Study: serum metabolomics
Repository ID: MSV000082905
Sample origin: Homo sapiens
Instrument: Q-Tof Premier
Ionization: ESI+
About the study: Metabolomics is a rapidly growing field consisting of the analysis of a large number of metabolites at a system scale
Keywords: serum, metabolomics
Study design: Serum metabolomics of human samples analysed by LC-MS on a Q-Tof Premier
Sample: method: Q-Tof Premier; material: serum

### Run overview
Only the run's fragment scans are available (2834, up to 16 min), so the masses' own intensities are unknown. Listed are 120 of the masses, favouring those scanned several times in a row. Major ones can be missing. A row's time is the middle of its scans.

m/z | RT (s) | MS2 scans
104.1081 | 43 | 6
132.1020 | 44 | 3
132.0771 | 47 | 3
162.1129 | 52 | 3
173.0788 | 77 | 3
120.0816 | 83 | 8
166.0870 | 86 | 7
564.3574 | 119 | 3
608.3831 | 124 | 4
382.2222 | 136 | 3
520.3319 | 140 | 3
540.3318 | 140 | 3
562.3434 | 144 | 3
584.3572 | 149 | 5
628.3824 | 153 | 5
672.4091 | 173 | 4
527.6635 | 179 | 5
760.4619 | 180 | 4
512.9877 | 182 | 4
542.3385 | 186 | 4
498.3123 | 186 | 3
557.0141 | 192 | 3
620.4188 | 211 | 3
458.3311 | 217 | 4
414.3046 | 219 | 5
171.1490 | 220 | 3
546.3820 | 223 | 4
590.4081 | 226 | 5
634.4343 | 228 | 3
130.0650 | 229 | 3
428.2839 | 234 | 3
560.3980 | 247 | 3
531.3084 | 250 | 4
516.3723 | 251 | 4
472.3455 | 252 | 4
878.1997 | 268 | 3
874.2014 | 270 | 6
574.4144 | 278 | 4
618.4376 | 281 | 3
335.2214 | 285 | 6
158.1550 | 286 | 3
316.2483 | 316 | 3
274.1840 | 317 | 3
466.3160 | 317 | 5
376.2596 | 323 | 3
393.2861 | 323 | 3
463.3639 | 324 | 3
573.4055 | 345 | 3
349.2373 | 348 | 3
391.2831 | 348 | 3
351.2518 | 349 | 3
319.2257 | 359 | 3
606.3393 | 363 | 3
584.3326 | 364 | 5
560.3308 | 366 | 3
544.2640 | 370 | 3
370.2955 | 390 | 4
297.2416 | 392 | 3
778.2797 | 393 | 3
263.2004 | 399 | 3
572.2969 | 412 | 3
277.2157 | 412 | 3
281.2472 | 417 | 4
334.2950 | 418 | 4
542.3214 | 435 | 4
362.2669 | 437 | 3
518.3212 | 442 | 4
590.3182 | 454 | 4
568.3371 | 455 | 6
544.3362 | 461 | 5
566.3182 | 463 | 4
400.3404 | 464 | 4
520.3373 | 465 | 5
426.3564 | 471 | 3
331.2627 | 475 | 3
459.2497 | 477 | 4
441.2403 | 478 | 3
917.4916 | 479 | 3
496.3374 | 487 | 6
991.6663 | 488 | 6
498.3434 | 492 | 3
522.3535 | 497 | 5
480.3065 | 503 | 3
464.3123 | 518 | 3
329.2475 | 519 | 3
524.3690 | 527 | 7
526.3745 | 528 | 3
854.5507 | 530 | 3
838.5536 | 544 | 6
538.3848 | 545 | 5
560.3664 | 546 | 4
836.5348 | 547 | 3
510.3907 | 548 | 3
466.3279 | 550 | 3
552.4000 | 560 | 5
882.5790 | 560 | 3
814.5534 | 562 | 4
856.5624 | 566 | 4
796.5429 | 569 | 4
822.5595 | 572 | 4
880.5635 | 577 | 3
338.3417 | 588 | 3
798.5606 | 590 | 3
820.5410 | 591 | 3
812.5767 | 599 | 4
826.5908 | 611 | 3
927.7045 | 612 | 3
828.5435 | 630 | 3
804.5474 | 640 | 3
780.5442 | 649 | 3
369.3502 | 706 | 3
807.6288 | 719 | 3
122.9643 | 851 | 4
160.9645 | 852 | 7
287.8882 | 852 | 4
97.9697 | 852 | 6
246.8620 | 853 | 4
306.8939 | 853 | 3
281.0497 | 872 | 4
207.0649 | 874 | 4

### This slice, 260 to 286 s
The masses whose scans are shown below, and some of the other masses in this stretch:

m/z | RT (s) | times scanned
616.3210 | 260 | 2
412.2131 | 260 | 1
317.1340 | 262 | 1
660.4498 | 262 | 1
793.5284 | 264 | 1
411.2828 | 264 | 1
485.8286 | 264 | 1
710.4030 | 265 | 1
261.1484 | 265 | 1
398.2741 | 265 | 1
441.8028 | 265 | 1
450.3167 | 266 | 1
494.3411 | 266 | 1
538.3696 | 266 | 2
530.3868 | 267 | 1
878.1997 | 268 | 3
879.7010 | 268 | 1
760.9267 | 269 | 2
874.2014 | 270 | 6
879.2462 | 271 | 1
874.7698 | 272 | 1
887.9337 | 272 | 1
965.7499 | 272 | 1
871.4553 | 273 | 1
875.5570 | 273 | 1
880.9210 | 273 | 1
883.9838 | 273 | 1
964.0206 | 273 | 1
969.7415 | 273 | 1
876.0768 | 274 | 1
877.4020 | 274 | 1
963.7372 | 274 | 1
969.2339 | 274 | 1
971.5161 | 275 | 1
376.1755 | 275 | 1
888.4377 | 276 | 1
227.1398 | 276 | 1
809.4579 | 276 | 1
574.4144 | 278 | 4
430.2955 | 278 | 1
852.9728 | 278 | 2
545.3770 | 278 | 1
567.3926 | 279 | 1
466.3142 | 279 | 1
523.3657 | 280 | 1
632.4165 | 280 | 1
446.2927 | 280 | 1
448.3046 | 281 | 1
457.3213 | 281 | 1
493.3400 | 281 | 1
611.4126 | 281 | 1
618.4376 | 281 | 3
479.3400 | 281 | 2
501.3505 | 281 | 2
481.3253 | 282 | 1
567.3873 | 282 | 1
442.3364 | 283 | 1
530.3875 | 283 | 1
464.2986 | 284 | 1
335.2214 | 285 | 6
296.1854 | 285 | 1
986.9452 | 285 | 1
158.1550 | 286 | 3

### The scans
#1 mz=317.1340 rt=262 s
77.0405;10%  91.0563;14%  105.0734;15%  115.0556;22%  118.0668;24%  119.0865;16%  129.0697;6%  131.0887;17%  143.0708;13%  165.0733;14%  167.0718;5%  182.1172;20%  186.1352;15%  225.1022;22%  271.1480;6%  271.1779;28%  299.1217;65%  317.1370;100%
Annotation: Best ion formula, uncertain: C16H22NaO5+. A better scan would help confirm this.

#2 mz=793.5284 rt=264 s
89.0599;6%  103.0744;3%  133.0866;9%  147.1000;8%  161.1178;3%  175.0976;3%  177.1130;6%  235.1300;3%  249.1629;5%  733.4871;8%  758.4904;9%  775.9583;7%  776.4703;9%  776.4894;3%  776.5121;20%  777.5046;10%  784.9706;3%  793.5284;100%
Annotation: Precursor loses NH3 to 776.5121. Small ions: 89.0599 C4H9O2+. Often a marker: 89.0599 (polyethylene glycol unit); isomers are possible. No formula scored well. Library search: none.

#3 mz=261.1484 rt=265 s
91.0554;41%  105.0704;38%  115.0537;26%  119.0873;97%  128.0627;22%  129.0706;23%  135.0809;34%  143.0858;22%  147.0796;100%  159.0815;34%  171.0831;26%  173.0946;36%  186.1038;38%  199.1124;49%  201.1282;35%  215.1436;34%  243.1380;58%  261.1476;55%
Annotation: Ion formula C16H21O3+; adduct and structure open.
Fragment ions:
  261.1476 C16H21O3+ (precursor)
  243.1380 C16H19O2+
  215.1436 C15H19O+
  201.1282 C14H17O+
  199.1124 C14H15O+
  159.0815 C11H11O+
  143.0858 C11H11+
  135.0809 C9H11O+
  129.0706 C10H9+
  119.0873 C9H11+
  115.0537 C9H7+
  105.0704 C8H9+
  91.0554 C7H7+

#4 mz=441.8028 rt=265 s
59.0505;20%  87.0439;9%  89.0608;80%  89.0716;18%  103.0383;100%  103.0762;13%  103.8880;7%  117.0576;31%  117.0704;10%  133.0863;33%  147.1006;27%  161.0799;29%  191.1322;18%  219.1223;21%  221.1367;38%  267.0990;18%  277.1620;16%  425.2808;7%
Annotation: Small ions: 117.0704 C9H9+, 103.0383 C4H7O3+, 89.0716 C3H9N2O+, 89.0608 C4H9O2+, 87.0439 C4H7O2+, 59.0505 C3H7O+. Often a marker: 89.0608 (polyethylene glycol unit); isomers are possible. No formula scored well. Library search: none.

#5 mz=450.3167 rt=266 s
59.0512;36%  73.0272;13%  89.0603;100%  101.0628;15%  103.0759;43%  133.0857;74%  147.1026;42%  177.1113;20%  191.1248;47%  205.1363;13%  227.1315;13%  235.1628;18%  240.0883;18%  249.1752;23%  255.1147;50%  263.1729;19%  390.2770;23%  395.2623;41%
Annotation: Small ions: 89.0603 C4H9O2+. Often a marker: 89.0603 (polyethylene glycol unit); isomers are possible. No formula scored well. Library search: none.

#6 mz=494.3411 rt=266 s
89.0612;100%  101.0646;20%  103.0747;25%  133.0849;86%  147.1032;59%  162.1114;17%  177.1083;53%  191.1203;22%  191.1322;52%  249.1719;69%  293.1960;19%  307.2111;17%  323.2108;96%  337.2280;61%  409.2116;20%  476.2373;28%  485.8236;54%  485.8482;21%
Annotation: Small ions: 89.0612 C4H9O2+. Often a marker: 89.0612 (polyethylene glycol unit); isomers are possible. No formula scored well. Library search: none.

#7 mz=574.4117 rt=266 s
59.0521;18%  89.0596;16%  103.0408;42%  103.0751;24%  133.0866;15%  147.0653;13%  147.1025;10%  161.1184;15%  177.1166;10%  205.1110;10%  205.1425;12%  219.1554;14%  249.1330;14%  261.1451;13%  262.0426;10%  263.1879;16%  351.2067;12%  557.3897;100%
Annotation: Best ion formula, uncertain: C27H60NO11+. The call may need more than this one scan.
Ranked candidates for C27H56O11 [M+NH4]+:
  CCCCCCCOCCOCCOCCOCCOCCOCCOCCOCCOCCOCCO, p=0.10
  other, p=0.90
Fragment ions:
  557.3897 C27H57O11+
  263.1879 C13H27O5+
  249.1330 C11H21O6+
  161.1184 C8H17O3+
  147.1025 C7H15O3+
  147.0653 C6H11O4+
  133.0866 C6H13O3+
  103.0751 C5H11O2+
  103.0408 C4H7O3+
  89.0596 C4H9O2+

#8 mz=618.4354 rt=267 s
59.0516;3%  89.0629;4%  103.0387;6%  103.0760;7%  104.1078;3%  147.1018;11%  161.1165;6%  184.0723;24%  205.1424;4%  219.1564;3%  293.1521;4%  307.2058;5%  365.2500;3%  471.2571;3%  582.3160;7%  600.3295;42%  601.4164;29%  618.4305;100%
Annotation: Precursor loses NH3 to 601.4164. Small ions: 104.1078 C5H14NO+, 103.0387 C4H7O3+. No formula scored well. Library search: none.

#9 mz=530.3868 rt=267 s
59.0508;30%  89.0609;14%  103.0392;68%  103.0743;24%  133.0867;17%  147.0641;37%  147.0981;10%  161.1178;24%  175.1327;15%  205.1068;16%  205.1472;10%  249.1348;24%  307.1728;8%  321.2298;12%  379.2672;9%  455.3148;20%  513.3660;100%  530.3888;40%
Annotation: Best ion formula, uncertain: C25H56NO10+. The call may need more than this one scan.
Fragment ions:
  530.3888 C25H56NO10+ (precursor)
  513.3660 C25H53O10+
  249.1348 C11H21O6+
  205.1068 C9H17O5+
  175.1327 C9H19O3+
  161.1178 C8H17O3+
  133.0867 C6H13O3+
  103.0392 C4H7O3+
  89.0609 C4H9O2+

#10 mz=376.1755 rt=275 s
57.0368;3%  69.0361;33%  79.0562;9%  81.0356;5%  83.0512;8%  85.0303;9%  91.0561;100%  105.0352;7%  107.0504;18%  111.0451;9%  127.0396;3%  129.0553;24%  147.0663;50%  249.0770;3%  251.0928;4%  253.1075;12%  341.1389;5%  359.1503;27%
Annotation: C20H26NO6+; most likely C20H22O6 as [M+NH4]+. No structure assigned. Some main peaks are unassigned, so the spectrum may be mixed.

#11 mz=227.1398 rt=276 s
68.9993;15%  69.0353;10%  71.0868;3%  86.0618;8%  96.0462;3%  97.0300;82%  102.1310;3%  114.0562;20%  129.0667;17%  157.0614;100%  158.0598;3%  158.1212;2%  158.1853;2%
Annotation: [M+H]+ of C11H18N2O3; best candidate, uncertain: pentobarbital, CCCC(C)C1(CC)C(=O)NC(=O)NC1=O.
Ranked candidates for C11H18N2O3 [M+H]+:
  pentobarbital, CCCC(C)C1(CC)C(=O)NC(=O)NC1=O, p=0.57
  5-ethyl-5-pentan-3-yl-1,3-diazinane-2,4,6-trione, CCC(CC)C1(CC)C(=O)NC(=O)NC1=O, p=0.06
  Amobarbital, CCC1(CCC(C)C)C(=O)N=C(O)NC1=O, p=0.06
  5-ethyl-1-pentan-2-yl-1,3-diazinane-2,4,6-trione, CCCC(C)N1C(=O)NC(=O)C(CC)C1=O, p=0.05
  other, p=0.26
Fragment ions:
  157.0614 C6H9N2O3+
  129.0667 C5H9N2O2+
  114.0562 C5H8NO2+
  97.0300 C5H5O2+
  86.0618 C4H8NO+

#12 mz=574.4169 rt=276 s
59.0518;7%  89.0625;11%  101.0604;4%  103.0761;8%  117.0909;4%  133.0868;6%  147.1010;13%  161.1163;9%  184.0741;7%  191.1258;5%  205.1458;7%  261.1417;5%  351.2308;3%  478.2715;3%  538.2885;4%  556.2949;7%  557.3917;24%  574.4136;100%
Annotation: Best ion formula, uncertain: C27H60NO11+. The call may need more than this one scan.
Ranked candidates for C27H56O11 [M+NH4]+:
  CCCCCCCOCCOCCOCCOCCOCCOCCOCCOCCOCCOCCO, p=0.10
  other, p=0.90
Fragment ions:
  574.4136 C27H60NO11+ (precursor)
  557.3917 C27H57O11+
  205.1458 C10H21O4+
  147.1010 C7H15O3+
  133.0868 C6H13O3+
  117.0909 C6H13O2+
  103.0761 C5H11O2+
  101.0604 C5H9O2+

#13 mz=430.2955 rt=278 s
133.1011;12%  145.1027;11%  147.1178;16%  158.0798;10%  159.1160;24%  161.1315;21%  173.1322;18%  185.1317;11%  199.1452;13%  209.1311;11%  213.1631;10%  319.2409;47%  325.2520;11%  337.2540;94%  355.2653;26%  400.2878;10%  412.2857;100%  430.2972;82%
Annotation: Ion formula C26H40NO4+; adduct and structure open.
Fragment ions:
  430.2972 C26H40NO4+ (precursor)
  412.2857 C26H38NO3+
  400.2878 C25H38NO3+
  355.2653 C24H35O2+
  337.2540 C24H33O+
  325.2520 C23H33O+
  319.2409 C24H31+
  213.1631 C16H21+
  173.1322 C13H17+
  147.1178 C11H15+
  145.1027 C11H13+
  133.1011 C10H13+

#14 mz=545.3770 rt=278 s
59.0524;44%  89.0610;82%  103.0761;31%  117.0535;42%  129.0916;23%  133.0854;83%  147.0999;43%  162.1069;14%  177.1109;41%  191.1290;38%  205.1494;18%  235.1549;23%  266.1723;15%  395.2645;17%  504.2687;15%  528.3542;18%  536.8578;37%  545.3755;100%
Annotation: Best ion formula, uncertain: C33H54O4P+. The call may need more than this one scan.

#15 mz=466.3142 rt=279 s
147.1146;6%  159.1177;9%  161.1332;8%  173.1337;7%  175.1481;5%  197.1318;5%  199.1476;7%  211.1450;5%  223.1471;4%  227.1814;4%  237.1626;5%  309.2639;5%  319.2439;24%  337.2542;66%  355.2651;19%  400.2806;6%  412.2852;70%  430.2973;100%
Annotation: [M+H]+ of C26H43NO6; best candidate, uncertain: glycohyocholic acid, CC(CCC(=O)NCC(=O)O)C1CCC2C3C(O)C(O)C4CC(O)CCC4(C)C3CCC12C. Likely class: Steroids and steroid derivatives.
Ranked candidates for C26H43NO6 [M+H]+:
  glycohyocholic acid, CC(CCC(=O)NCC(=O)O)C1CCC2C3C(O)C(O)C4CC(O)CCC4(C)C3CCC12C, p=0.66
  other, p=0.34
Fragment ions:
  430.2973 C26H40NO4+
  412.2852 C26H38NO3+
  355.2651 C24H35O2+
  337.2542 C24H33O+
  319.2439 C24H31+
  227.1814 C17H23+
  199.1476 C15H19+
  197.1318 C15H17+
  175.1481 C13H19+
  173.1337 C13H17+
  161.1332 C12H17+
  159.1177 C12H15+

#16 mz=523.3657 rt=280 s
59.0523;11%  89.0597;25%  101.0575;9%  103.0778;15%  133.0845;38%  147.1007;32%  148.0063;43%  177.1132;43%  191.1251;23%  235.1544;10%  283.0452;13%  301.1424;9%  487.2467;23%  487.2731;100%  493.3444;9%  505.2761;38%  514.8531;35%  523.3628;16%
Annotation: Small ions: 89.0597 C4H9O2+. Often a marker: 89.0597 (polyethylene glycol unit); isomers are possible. No formula scored well. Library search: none.

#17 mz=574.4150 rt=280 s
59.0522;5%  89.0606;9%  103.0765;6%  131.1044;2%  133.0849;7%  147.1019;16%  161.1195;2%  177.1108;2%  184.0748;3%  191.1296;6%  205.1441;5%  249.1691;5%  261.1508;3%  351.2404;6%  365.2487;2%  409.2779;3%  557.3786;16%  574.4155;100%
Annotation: Best ion formula, uncertain: C27H60NO11+. The call may need more than this one scan.
Ranked candidates for C27H56O11 [M+NH4]+:
  CCCCCCCOCCOCCOCCOCCOCCOCCOCCOCCOCCOCCO, p=0.12
  CCCCCCOCCOCCOCCOCCOCCOCCOCCOCCOCCOCCOC, p=0.03
  other, p=0.85
Fragment ions:
  574.4155 C27H60NO11+ (precursor)
  261.1508 C16H21O3+
  249.1691 C12H25O5+
  205.1441 C10H21O4+
  191.1296 C9H19O4+
  147.1019 C7H15O3+
  103.0765 C5H11O2+
  89.0606 C4H9O2+

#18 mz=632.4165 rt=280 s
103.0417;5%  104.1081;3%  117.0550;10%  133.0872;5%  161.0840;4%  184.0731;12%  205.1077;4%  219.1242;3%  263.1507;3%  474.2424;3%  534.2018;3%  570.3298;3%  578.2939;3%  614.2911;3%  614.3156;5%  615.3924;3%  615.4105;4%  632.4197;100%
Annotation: Precursor loses NH3 to 615.3924. Small ions: 117.0550 C5H9O3+, 104.1081 C5H14NO+. Often a marker: 104.1081 (choline); isomers are possible. No formula scored well. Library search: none.

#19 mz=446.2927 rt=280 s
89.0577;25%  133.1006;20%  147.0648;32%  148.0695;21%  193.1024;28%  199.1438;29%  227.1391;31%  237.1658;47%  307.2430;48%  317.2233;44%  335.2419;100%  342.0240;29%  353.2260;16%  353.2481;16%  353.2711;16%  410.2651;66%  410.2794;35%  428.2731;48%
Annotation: No formula scored well. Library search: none.

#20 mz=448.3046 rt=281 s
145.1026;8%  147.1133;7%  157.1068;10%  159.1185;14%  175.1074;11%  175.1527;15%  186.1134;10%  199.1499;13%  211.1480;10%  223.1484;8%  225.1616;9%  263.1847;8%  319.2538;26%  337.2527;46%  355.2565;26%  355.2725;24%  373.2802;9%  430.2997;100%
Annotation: Appears at about the same time as scan 15, and together they fit one molecule, C26H43NO6, as [M+H]+ there and [M+H-H2O]+ here. Going by this scan only: Precursor loses H2O to 430.2997. Small ions: 159.1185 C12H15+, 145.1026 C11H13+. No formula scored well. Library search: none. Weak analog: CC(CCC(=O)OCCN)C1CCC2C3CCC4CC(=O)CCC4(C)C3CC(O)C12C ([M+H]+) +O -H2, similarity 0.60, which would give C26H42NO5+.

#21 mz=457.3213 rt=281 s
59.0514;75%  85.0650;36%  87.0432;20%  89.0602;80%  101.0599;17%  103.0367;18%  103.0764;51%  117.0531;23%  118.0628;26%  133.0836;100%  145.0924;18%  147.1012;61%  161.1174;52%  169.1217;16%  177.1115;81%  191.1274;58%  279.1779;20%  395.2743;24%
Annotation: Small ions: 89.0602 C4H9O2+, 87.0432 C4H7O2+. Often a marker: 89.0602 (polyethylene glycol unit); isomers are possible. No formula scored well. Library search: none.

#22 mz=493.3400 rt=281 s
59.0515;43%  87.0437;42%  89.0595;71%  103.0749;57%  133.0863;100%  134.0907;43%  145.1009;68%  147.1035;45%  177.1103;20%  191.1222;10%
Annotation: Small ions: 89.0595 C4H9O2+, 87.0437 C4H7O2+. Often a marker: 89.0595 (polyethylene glycol unit); isomers are possible. No formula scored well. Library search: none.

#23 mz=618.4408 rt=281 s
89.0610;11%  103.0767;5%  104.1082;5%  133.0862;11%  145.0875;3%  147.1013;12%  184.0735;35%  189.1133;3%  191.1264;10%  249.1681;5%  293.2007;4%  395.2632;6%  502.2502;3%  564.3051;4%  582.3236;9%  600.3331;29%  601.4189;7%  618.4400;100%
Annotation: Precursor loses NH3 to 601.4189. Small ions: 104.1082 C5H14NO+, 103.0767 C5H11O2+, 89.0610 C4H9O2+. Often a marker: 89.0610 (polyethylene glycol unit); isomers are possible. No formula scored well. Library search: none.

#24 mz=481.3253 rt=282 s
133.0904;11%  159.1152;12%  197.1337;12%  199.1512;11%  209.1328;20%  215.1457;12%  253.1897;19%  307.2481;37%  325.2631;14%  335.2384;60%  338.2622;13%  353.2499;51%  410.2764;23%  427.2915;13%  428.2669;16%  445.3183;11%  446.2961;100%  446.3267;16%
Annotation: Best ion formula, uncertain: C26H45N2O6+. This ion alone may not settle the call.
Fragment ions:
  446.2961 C26H40NO5+
  353.2499 C24H33O2+
  335.2384 C24H31O+
  307.2481 C16H35O5+
  215.1457 C15H19O+
  209.1328 C16H17+
  197.1337 C15H17+

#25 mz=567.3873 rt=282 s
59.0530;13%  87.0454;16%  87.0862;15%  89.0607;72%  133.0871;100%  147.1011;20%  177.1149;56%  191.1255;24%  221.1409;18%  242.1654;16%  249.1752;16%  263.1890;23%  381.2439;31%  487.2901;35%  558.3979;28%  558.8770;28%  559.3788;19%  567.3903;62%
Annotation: Best ion formula, uncertain: C32H55O8+.

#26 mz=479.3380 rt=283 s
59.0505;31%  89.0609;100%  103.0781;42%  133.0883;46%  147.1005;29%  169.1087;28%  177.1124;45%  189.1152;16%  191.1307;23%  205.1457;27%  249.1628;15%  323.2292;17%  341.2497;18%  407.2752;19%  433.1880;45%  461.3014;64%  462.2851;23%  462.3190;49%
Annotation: Small ions: 89.0609 C4H9O2+, 59.0505 C3H7O+. Often a marker: 89.0609 (polyethylene glycol unit); isomers are possible. No formula scored well. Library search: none.

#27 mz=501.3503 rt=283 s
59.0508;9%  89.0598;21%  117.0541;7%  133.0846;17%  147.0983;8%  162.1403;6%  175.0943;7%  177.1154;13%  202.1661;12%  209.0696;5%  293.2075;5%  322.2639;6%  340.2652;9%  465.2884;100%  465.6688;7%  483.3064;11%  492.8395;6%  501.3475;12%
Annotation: Small ions: 117.0541 C5H9O3+, 89.0598 C4H9O2+. Often a marker: 89.0598 (polyethylene glycol unit); isomers are possible. No formula scored well. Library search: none.

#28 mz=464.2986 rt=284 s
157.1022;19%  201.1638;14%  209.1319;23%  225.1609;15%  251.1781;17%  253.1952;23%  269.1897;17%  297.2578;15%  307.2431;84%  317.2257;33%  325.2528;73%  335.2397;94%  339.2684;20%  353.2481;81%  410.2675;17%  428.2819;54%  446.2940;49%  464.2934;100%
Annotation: [M+H]+ of C26H41NO6. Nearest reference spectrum Glyco-delta22-omega-muricholic acid, CC(C=CC(=O)NCC(=O)O)C1CCC2C3C(O)C(O)C4CC(O)CCC4(C)C3CCC12C; the fit is partial, so an isomer is as likely. Could also be CC(CCC(=O)N=CC(=O)O)C1CCC2C3C(O)C(O)C4CC(O)CCC4(C)C3CCC12C.
Fragment ions:
  353.2481 C24H33O2+
  335.2397 C24H31O+
  325.2528 C23H33O+
  317.2257 C24H29+
  307.2431 C23H31+
  297.2578 C22H33+
  269.1897 C19H25O+
  253.1952 C19H25+
  209.1319 C16H17+
  201.1638 C15H21+
  157.1022 C12H13+

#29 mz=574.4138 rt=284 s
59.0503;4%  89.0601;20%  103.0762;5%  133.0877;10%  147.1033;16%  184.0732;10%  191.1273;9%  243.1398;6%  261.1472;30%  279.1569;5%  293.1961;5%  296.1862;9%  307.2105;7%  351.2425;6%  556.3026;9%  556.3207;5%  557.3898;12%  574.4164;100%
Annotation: Precursor loses NH3 to 557.3898. Small ions: 89.0601 C4H9O2+, 59.0503 C3H7O+. Often a marker: 89.0601 (polyethylene glycol unit); isomers are possible. No formula scored well. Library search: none.

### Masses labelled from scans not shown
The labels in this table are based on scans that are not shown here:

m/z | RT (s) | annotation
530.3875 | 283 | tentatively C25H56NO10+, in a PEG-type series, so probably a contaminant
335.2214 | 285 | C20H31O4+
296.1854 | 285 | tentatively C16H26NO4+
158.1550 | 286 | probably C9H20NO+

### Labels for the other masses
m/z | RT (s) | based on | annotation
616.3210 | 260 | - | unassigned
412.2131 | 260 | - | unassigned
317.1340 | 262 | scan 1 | tentatively C16H22NaO5+
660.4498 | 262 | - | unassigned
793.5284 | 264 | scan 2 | unassigned
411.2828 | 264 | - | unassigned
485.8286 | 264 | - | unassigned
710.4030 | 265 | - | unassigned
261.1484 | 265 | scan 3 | C16H21O3+
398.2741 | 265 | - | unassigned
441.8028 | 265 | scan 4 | unassigned
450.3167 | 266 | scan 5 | unassigned
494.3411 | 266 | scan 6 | unassigned
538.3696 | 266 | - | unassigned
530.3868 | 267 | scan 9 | tentatively C25H56NO10+, in a PEG-type series, so probably a contaminant
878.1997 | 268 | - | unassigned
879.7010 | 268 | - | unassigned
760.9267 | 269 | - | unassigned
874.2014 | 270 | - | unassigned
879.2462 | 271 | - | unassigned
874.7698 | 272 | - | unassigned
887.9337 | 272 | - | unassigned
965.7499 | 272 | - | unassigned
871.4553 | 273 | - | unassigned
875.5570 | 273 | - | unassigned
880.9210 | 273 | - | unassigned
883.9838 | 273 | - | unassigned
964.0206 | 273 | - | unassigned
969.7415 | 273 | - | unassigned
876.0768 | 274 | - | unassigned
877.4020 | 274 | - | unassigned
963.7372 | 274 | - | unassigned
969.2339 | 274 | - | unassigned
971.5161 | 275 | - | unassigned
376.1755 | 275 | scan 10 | probably C20H22O6 [M+NH4]+ (the spectrum may be mixed)
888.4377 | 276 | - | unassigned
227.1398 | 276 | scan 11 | tentatively pentobarbital, C11H18N2O3 [M+H]+
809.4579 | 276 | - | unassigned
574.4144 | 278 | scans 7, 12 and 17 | tentatively C27H60NO11+, in a PEG-type series, so probably a contaminant
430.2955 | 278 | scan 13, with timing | probably [M+H-2H2O]+ of the molecule that gives 466.3142 (tentatively glycohyocholic acid)
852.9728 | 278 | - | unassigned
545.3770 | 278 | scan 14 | tentatively C33H54O4P+
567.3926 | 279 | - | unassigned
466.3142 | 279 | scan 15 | tentatively glycohyocholic acid, C26H43NO6 [M+H]+
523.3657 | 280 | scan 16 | unassigned
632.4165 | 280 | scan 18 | unassigned
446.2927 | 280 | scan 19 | unassigned
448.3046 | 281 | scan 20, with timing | probably [M+H-H2O]+ of the molecule that gives 466.3142 (tentatively glycohyocholic acid)
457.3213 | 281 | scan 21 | unassigned
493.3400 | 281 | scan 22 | unassigned
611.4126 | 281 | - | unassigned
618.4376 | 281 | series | probably an ethoxylated polymer, one of a series 44.026 Da apart in neutral mass
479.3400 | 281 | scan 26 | unassigned
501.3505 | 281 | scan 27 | unassigned
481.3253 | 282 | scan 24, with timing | probably [M+NH4]+ of the molecule that gives 464.2986 (tentatively Glyco-delta22-omega-muricholic acid or an isomer)
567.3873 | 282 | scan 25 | tentatively C32H55O8+
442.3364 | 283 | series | probably an ethoxylated polymer, one of a series 44.026 Da apart in neutral mass
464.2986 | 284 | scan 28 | tentatively Glyco-delta22-omega-muricholic acid or an isomer, C26H41NO6 [M+H]+
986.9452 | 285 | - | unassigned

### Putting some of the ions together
- At 279 s, 3 masses probably come from one molecule, tentatively glycohyocholic acid (C26H43NO6): 466.3142 [M+H]+, 448.3046 [M+H-H2O]+ and 430.2955 [M+H-2H2O]+.
- At 284 s, 2 masses probably come from one molecule, tentatively Glyco-delta22-omega-muricholic acid or an isomer (C26H41NO6): 464.2986 [M+H]+ and 481.3253 [M+NH4]+.